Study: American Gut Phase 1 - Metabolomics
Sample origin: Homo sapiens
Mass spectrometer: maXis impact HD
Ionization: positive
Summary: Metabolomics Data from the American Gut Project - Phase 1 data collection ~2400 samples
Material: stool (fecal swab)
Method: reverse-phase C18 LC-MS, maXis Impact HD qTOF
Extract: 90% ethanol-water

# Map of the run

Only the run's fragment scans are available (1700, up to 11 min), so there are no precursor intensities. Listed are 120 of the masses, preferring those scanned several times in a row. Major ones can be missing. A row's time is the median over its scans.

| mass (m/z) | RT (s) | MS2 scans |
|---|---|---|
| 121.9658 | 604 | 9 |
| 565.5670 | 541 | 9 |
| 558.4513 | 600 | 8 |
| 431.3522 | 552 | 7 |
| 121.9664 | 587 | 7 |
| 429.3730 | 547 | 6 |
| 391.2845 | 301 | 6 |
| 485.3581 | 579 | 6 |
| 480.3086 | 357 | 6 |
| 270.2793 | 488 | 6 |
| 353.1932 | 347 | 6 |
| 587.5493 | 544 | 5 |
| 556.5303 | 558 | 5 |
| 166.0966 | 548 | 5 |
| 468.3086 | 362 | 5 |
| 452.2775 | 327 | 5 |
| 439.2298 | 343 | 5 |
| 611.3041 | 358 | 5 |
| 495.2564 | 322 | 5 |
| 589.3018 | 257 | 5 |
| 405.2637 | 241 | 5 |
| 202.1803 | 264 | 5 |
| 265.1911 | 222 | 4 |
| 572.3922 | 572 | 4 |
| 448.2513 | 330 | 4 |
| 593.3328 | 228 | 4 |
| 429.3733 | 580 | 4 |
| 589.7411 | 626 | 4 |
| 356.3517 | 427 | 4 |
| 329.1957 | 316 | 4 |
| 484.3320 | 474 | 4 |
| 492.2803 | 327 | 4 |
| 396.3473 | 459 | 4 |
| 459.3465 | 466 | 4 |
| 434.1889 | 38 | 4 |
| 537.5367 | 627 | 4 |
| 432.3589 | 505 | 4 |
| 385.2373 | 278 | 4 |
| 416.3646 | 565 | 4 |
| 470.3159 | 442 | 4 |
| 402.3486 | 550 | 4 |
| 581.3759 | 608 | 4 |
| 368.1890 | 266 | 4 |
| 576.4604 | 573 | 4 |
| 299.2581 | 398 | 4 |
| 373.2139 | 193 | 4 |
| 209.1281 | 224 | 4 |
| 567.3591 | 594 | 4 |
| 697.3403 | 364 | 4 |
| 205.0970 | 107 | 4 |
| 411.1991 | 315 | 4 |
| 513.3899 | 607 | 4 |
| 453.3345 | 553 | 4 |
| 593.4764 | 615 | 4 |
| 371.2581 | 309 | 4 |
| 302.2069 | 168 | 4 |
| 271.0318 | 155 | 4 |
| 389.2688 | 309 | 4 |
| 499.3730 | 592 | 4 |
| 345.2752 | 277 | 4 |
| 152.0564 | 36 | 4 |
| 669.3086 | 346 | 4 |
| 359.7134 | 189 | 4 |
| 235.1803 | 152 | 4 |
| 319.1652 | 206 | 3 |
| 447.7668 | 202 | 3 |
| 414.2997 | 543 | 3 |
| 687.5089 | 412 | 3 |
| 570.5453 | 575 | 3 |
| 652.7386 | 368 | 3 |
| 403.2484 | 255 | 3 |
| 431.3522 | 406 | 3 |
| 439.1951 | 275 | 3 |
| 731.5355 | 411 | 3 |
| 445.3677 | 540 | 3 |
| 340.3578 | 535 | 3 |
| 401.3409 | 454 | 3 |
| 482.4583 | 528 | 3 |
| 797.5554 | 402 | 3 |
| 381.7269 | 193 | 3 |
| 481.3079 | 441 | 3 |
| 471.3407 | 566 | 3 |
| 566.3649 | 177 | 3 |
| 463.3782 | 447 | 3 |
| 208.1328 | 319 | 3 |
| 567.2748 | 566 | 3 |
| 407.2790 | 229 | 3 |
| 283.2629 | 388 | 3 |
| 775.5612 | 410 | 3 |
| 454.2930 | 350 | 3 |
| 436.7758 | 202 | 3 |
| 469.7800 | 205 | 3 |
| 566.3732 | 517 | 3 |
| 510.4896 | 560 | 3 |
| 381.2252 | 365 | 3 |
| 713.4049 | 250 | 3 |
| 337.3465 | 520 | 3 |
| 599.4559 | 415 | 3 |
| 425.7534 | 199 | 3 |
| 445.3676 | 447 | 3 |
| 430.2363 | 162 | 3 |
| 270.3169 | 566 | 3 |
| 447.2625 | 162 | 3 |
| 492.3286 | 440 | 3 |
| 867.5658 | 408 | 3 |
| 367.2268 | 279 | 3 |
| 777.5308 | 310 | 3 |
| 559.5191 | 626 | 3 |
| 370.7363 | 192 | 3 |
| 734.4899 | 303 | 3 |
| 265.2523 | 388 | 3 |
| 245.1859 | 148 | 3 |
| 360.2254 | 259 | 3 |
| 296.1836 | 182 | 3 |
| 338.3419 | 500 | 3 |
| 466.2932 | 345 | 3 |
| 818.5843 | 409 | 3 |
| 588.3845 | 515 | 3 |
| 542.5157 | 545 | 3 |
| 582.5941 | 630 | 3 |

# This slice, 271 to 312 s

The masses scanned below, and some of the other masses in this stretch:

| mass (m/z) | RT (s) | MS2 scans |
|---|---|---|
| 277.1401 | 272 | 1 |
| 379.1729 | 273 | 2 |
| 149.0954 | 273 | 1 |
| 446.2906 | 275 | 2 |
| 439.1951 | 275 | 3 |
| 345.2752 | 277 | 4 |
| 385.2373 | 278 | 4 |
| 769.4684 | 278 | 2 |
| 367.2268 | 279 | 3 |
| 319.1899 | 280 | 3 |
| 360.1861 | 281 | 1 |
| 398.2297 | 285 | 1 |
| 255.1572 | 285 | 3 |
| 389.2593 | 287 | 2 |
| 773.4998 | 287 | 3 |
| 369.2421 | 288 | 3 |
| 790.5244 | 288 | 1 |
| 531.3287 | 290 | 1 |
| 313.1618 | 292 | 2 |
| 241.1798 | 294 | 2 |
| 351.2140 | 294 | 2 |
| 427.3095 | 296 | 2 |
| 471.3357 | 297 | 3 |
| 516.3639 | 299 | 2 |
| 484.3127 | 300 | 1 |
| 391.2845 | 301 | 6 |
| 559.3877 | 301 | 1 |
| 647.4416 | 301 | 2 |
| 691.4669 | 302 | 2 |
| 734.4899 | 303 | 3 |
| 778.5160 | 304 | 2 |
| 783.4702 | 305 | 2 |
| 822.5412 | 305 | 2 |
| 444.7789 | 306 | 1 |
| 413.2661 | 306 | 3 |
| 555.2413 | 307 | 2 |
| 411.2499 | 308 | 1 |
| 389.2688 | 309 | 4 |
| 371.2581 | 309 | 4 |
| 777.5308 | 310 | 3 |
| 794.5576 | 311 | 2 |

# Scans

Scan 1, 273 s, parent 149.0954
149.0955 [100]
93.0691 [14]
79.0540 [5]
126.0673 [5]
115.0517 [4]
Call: Ion formula probably C10H13O+. Estimated probability 0.62.
Peak formulas, by exact mass:
  149.0955 C10H13O+ precursor
  93.0691 C7H9+ loss of C3H4O
  79.0540 C6H7+ loss of C4H6O

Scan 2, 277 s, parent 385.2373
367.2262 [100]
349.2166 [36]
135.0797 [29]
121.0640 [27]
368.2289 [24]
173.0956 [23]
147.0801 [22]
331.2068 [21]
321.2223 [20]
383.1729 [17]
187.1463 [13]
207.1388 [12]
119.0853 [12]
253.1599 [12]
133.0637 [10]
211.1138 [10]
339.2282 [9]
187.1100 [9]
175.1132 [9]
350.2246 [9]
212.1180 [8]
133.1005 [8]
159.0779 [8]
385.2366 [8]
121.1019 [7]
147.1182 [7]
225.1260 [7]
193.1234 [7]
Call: C24H33O4+; most likely C24H32O4 as [M+H]+. No structure assigned. Estimated probability 0.92.
Ranked candidates for C24H32O4 [M+H]+:
  CC(CCC(=O)O)C1CCC2C3CCC4=CC(=O)C=CC4(C)C3CC(=O)C12C: 0.29
  CC12C=CC(=O)C=C1CCC1C2CCC2(C)C1C1CCC1C2(O)CCC(=O)O: 0.07
  something else: 0.64
Peak formulas, by exact mass:
  385.2366 C24H33O4+ precursor
  367.2262 C24H31O3+ loss of H2O
  349.2166 C24H29O2+ loss of 2 H2O
  173.0956 C12H13O+
  147.0801 C10H11O+
  135.0797 C9H11O+
  133.1005 C10H13+
  133.0637 C9H9O+
  121.1019 C9H13+
  121.0640 C8H9O+
  119.0853 C9H11+

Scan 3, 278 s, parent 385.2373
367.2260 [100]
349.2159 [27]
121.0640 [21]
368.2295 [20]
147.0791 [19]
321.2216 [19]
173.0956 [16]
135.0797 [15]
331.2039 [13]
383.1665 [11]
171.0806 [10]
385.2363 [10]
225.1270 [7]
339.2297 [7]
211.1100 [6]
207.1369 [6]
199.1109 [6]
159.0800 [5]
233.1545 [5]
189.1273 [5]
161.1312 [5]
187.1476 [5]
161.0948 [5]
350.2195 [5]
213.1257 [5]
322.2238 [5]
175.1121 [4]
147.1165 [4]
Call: The ion is C24H33O4+. Estimated probability 1.00.
Peak formulas, by exact mass:
  385.2363 C24H33O4+ precursor
  367.2260 C24H31O3+ loss of H2O
  349.2159 C24H29O2+ loss of 2 H2O
  331.2039 C24H27O+ loss of 3 H2O
  321.2216 C23H29O+ loss of CH2O2 + H2O
  225.1270 C16H17O+ loss of C8H16O3
  207.1369 C13H19O2+ loss of C11H14O2
  199.1109 C14H15O+ loss of C10H18O3
  189.1273 C13H17O+ loss of C11H16O3
  187.1476 C14H19+ loss of C10H14O4
  173.0956 C12H13O+
  171.0806 C12H11O+
  159.0800 C11H11O+
  135.0797 C9H11O+
  121.0640 C8H9O+

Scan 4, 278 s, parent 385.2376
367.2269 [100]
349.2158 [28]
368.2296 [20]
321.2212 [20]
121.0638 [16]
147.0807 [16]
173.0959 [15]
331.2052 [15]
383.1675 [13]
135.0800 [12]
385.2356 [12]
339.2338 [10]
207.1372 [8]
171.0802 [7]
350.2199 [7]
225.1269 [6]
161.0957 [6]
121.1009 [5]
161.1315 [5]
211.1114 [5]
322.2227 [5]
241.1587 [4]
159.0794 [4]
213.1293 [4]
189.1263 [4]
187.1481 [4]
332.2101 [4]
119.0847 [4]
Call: The ion is C24H33O4+. Estimated probability 1.00.
Peak formulas, by exact mass:
  385.2356 C24H33O4+ precursor
  367.2269 C24H31O3+ loss of H2O
  349.2158 C24H29O2+ loss of 2 H2O
  331.2052 C24H27O+ loss of 3 H2O
  321.2212 C23H29O+ loss of CH2O2 + H2O
  241.1587 C17H21O+ loss of C7H12O3
  225.1269 C16H17O+ loss of C8H16O3
  211.1114 C15H15O+ loss of C9H18O3
  207.1372 C13H19O2+ loss of C11H14O2
  189.1263 C13H17O+ loss of C11H16O3
  187.1481 C14H19+ loss of C10H14O4
  173.0959 C12H13O+
  171.0802 C12H11O+
  161.1315 C12H17+
  161.0957 C11H13O+
  159.0794 C11H11O+
  147.0807 C10H11O+
  135.0800 C9H11O+
  121.1009 C9H13+
  121.0638 C8H9O+

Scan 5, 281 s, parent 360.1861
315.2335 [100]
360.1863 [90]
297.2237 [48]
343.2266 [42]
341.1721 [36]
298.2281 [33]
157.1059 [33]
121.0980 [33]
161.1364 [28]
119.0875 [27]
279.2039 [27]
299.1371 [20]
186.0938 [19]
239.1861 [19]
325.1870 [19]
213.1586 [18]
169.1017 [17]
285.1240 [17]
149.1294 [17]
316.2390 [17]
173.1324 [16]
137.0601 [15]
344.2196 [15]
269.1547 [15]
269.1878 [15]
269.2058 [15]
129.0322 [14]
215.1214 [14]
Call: Losses from the precursor: C8H13NO5 to 157.1059. Fragments with one fitting formula: 137.0601 C8H9O2+.

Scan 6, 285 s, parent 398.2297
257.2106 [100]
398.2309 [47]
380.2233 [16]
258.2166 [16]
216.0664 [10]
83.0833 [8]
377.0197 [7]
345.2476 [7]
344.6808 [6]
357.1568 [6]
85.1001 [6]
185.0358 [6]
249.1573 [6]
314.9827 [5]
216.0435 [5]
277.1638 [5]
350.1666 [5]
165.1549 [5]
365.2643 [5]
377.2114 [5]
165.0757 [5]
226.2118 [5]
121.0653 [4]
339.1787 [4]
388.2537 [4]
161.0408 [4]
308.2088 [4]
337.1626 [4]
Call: Fragments are those of a lysophosphatidylethanolamine. Mass fits LPE 12:0, C17H36NO7P, as [M+H]+.
Peak formulas, by exact mass:
  398.2309 C17H37NO7P+ precursor
  257.2106 C15H29O3+ loss of C2H8NO4P
  185.0358 C8H10O3P+
  121.0653 C8H9O+
  85.1001 C6H13+

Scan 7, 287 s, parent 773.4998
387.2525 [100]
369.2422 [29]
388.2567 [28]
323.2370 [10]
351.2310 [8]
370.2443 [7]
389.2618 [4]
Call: The ion is C48H69O8+. Estimated probability 0.93. Likely class: Steroids and steroid derivatives.
Peak formulas, by exact mass:
  387.2525 C24H35O4+
  369.2422 C24H33O3+
  351.2310 C24H31O2+
  323.2370 C23H31O+

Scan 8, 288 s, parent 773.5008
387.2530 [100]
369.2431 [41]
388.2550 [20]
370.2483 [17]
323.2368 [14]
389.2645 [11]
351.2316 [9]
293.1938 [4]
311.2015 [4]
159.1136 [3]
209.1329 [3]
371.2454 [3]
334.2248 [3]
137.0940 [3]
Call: The ion is C48H69O8+. Estimated probability 0.93. Likely class: Steroids and steroid derivatives.
Peak formulas, by exact mass:
  387.2530 C24H35O4+
  369.2431 C24H33O3+
  351.2316 C24H31O2+
  323.2368 C23H31O+

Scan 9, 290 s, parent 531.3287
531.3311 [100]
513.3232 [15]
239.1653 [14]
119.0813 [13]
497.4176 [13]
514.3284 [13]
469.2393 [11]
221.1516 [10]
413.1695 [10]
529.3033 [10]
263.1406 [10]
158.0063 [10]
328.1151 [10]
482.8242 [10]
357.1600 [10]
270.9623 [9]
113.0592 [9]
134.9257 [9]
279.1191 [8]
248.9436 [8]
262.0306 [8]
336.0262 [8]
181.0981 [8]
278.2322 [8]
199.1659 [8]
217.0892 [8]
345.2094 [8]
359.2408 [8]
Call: Ion formula probably C29H48NaO7+.

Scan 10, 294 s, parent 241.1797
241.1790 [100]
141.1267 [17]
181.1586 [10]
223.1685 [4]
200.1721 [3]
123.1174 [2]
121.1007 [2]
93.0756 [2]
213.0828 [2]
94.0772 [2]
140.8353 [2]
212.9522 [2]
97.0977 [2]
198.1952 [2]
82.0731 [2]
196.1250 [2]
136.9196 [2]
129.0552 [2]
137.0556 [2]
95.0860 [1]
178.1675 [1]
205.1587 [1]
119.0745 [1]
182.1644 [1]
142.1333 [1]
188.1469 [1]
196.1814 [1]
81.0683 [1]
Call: The ion is C14H25O3+. Estimated probability 0.98.
Peak formulas, by exact mass:
  241.1790 C14H25O3+ precursor
  223.1685 C14H23O2+ loss of H2O
  205.1587 C14H21O+ loss of 2 H2O
  181.1586 C12H21O+ loss of C2H4O2
  141.1267 C9H17O+ loss of C5H8O2
  129.0552 C6H9O3+ loss of C8H16
  123.1174 C9H15+ loss of C5H10O3
  121.1007 C9H13+ loss of C5H12O3
  95.0860 C7H11+ loss of C7H14O3

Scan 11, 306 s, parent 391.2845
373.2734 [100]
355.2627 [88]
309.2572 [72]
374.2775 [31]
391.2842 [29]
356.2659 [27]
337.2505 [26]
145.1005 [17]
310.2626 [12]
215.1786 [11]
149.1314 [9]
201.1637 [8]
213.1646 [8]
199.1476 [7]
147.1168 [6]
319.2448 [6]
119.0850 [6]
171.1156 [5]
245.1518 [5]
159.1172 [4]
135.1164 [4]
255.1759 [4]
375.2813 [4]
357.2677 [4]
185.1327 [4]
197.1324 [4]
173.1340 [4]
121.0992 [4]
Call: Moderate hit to 12-Ketolithocholic acid, C1(C(C)CCC(=O)O)CCC2C3CCC4CC(O)CCC4(C)C3CC(=O)C12C; C24H38O4 as [M+H]+. The formula is firmer than the structure. Compound class: Lipids and lipid-like molecules / Steroids and steroid derivatives.
Peak formulas, by exact mass:
  391.2842 C24H39O4+ precursor
  373.2734 C24H37O3+ loss of H2O
  355.2627 C24H35O2+ loss of 2 H2O
  309.2572 C23H33+
  215.1786 C16H23+ loss of C8H16O4
  201.1637 C15H21+ loss of C9H18O4
  199.1476 C15H19+ loss of C9H20O4
  149.1314 C11H17+
  145.1005 C11H13+

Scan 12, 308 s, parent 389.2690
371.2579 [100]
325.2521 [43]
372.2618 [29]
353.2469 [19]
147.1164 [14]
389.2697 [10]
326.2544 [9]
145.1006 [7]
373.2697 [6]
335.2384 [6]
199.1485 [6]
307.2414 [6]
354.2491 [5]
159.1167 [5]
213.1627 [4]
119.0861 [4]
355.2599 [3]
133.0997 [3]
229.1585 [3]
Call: The ion is C24H37O4+. Estimated probability 1.00. Likely class: Steroids and steroid derivatives.
Peak formulas, by exact mass:
  389.2697 C24H37O4+ precursor
  371.2579 C24H35O3+ loss of H2O
  353.2469 C24H33O2+ loss of 2 H2O
  325.2521 C23H33O+ loss of CH2O2 + H2O
  307.2414 C23H31+
  213.1627 C16H21+ loss of C8H16O4
  199.1485 C15H19+ loss of C9H18O4
  159.1167 C12H15+
  147.1164 C11H15+
  145.1006 C11H13+
  119.0861 C9H11+

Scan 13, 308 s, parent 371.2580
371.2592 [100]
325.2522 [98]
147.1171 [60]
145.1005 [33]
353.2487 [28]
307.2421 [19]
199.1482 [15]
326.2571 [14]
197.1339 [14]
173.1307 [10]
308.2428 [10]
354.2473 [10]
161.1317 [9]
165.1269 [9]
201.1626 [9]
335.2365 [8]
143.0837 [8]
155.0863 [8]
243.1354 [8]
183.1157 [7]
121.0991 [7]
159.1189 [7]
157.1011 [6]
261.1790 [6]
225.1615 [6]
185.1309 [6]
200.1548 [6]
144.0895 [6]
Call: The ion is C24H35O3+. Estimated probability 1.00. Likely class: Steroids and steroid derivatives. Possibly formed in the source.
Peak formulas, by exact mass:
  371.2592 C24H35O3+ precursor
  335.2365 C24H31O+ loss of 2 H2O
  325.2522 C23H33O+ loss of CH2O2
  307.2421 C23H31+ loss of CH2O2 + H2O
  201.1626 C15H21+ loss of C9H14O3
  199.1482 C15H19+ loss of C9H16O3
  183.1157 C14H15+ loss of C10H20O3
  165.1269 C11H17O+
  161.1317 C12H17+
  157.1011 C12H13+
  147.1171 C11H15+
  145.1005 C11H13+

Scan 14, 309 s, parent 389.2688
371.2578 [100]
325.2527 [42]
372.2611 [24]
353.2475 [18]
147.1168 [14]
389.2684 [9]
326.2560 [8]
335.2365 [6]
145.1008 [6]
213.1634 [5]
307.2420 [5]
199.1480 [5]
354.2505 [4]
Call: The ion is C24H37O4+. Estimated probability 1.00. Likely class: Steroids and steroid derivatives.
Peak formulas, by exact mass:
  389.2684 C24H37O4+ precursor
  371.2578 C24H35O3+ loss of H2O
  353.2475 C24H33O2+ loss of 2 H2O
  335.2365 C24H31O+ loss of 3 H2O
  325.2527 C23H33O+ loss of CH2O2 + H2O
  307.2420 C23H31+
  213.1634 C16H21+ loss of C8H16O4
  199.1480 C15H19+ loss of C9H18O4
  147.1168 C11H15+
  145.1008 C11H13+

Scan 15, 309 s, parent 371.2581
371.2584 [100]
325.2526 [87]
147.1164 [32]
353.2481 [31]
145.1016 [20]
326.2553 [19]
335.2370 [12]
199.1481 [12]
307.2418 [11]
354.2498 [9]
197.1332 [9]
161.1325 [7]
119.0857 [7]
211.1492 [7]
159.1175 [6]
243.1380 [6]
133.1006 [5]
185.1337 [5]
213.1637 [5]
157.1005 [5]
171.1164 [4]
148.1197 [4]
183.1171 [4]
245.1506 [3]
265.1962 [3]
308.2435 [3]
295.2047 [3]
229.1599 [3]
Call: The ion is C24H35O3+. Estimated probability 1.00. Likely class: Steroids and steroid derivatives. Possibly formed in the source.
Peak formulas, by exact mass:
  371.2584 C24H35O3+ precursor
  353.2481 C24H33O2+ loss of H2O
  335.2370 C24H31O+ loss of 2 H2O
  325.2526 C23H33O+ loss of CH2O2
  307.2418 C23H31+ loss of CH2O2 + H2O
  243.1380 C16H19O2+ loss of C8H16O
  213.1637 C16H21+ loss of C8H14O3
  199.1481 C15H19+ loss of C9H16O3
  183.1171 C14H15+ loss of C10H20O3
  171.1164 C13H15+
  161.1325 C12H17+
  159.1175 C12H15+
  157.1005 C12H13+
  147.1164 C11H15+
  145.1016 C11H13+
  133.1006 C10H13+
  119.0857 C9H11+

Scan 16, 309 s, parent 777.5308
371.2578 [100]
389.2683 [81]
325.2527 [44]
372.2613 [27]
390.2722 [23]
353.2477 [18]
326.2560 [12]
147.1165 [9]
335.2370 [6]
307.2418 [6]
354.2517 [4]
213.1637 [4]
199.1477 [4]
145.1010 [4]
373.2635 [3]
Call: The ion is C48H73O8+. Estimated probability 1.00. Likely class: Steroids and steroid derivatives.
Peak formulas, by exact mass:
  389.2683 C24H37O4+
  371.2578 C24H35O3+
  353.2477 C24H33O2+
  335.2370 C24H31O+
  325.2527 C23H33O+
  307.2418 C23H31+
  213.1637 C16H21+
  147.1165 C11H15+

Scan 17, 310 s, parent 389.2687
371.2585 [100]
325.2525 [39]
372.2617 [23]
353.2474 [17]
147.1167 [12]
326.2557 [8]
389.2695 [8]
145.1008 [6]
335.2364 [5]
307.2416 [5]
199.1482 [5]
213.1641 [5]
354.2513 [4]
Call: The ion is C24H37O4+. Estimated probability 1.00. Likely class: Steroids and steroid derivatives.
Peak formulas, by exact mass:
  389.2695 C24H37O4+ precursor
  371.2585 C24H35O3+ loss of H2O
  353.2474 C24H33O2+ loss of 2 H2O
  335.2364 C24H31O+ loss of 3 H2O
  325.2525 C23H33O+ loss of CH2O2 + H2O
  307.2416 C23H31+
  213.1641 C16H21+ loss of C8H16O4
  199.1482 C15H19+ loss of C9H18O4
  147.1167 C11H15+
  145.1008 C11H13+

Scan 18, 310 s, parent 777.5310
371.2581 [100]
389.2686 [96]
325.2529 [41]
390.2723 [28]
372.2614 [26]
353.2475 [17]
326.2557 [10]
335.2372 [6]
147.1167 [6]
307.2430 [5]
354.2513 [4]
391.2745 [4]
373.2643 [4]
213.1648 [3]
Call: The ion is C48H73O8+. Estimated probability 1.00. Likely class: Steroids and steroid derivatives.
Peak formulas, by exact mass:
  389.2686 C24H37O4+
  371.2581 C24H35O3+
  353.2475 C24H33O2+
  335.2372 C24H31O+
  325.2529 C23H33O+
  147.1167 C11H15+

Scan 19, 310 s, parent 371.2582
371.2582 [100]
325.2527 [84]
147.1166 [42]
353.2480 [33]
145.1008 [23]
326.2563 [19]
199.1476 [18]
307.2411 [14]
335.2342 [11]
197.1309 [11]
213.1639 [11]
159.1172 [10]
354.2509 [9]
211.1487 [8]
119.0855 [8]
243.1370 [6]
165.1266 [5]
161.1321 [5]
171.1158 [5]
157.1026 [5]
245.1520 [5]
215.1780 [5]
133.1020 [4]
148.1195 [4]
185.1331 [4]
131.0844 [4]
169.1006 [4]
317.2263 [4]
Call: The ion is C24H35O3+. Estimated probability 1.00. Likely class: Steroids and steroid derivatives. Possibly formed in the source.
Peak formulas, by exact mass:
  371.2582 C24H35O3+ precursor
  353.2480 C24H33O2+ loss of H2O
  325.2527 C23H33O+ loss of CH2O2
  317.2263 C24H29+ loss of 3 H2O
  307.2411 C23H31+ loss of CH2O2 + H2O
  243.1370 C16H19O2+ loss of C8H16O
  213.1639 C16H21+ loss of C8H14O3
  211.1487 C16H19+ loss of C8H16O3
  199.1476 C15H19+ loss of C9H16O3
  185.1331 C14H17+ loss of C10H18O3
  171.1158 C13H15+
  169.1006 C13H13+
  165.1266 C11H17O+
  161.1321 C12H17+
  159.1172 C12H15+
  147.1166 C11H15+
  145.1008 C11H13+
  131.0844 C10H11+
  119.0855 C9H11+

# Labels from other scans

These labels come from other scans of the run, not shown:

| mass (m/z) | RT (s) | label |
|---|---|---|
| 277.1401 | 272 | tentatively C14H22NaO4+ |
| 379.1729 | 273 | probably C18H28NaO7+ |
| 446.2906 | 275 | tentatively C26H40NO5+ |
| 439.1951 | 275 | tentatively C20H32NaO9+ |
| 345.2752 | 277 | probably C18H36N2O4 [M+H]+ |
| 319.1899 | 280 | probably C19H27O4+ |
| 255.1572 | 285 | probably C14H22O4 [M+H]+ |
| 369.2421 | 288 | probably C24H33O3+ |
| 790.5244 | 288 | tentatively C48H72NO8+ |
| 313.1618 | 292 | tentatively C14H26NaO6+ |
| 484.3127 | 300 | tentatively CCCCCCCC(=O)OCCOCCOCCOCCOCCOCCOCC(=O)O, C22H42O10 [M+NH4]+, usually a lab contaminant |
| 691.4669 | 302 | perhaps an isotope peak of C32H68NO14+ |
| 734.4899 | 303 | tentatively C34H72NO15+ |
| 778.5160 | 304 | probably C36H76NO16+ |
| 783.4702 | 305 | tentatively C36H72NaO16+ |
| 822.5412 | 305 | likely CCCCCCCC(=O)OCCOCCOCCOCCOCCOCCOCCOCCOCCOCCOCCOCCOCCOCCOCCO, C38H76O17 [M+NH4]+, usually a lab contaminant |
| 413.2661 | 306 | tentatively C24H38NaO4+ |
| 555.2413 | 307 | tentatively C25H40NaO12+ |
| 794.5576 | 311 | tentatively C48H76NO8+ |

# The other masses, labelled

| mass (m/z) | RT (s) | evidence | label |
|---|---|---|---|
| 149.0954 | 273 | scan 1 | tentatively C10H13O+ |
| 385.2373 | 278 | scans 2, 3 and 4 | probably C24H32O4 [M+H]+ |
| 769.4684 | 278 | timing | probably [2M+H]+ of the molecule that gives 385.2373 (C24H32O4) |
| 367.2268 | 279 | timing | probably [M+H-H2O]+ of the molecule that gives 385.2373 (C24H32O4) |
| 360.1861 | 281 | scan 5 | unknown |
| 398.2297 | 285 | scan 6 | LPE 12:0, C17H36NO7P [M+H]+ |
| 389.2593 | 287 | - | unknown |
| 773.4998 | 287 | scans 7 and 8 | C48H69O8+ |
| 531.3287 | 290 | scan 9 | tentatively C29H48NaO7+ |
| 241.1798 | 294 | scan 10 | C14H25O3+ |
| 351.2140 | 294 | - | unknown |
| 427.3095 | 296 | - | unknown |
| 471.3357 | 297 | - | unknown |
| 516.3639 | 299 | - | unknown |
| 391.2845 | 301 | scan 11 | tentatively 12-Ketolithocholic acid or an isomer, C24H38O4 [M+H]+ |
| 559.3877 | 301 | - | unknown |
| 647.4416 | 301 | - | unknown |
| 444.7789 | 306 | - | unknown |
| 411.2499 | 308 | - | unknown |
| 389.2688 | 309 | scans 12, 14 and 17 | C24H37O4+ |
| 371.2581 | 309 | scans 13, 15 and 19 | C24H35O3+ |
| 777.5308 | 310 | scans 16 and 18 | C48H73O8+ |

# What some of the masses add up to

- At 278 s, 3 masses probably come from one molecule, C24H32O4: 385.2373 [M+H]+, 367.2268 [M+H-H2O]+ and 769.4684 [2M+H]+.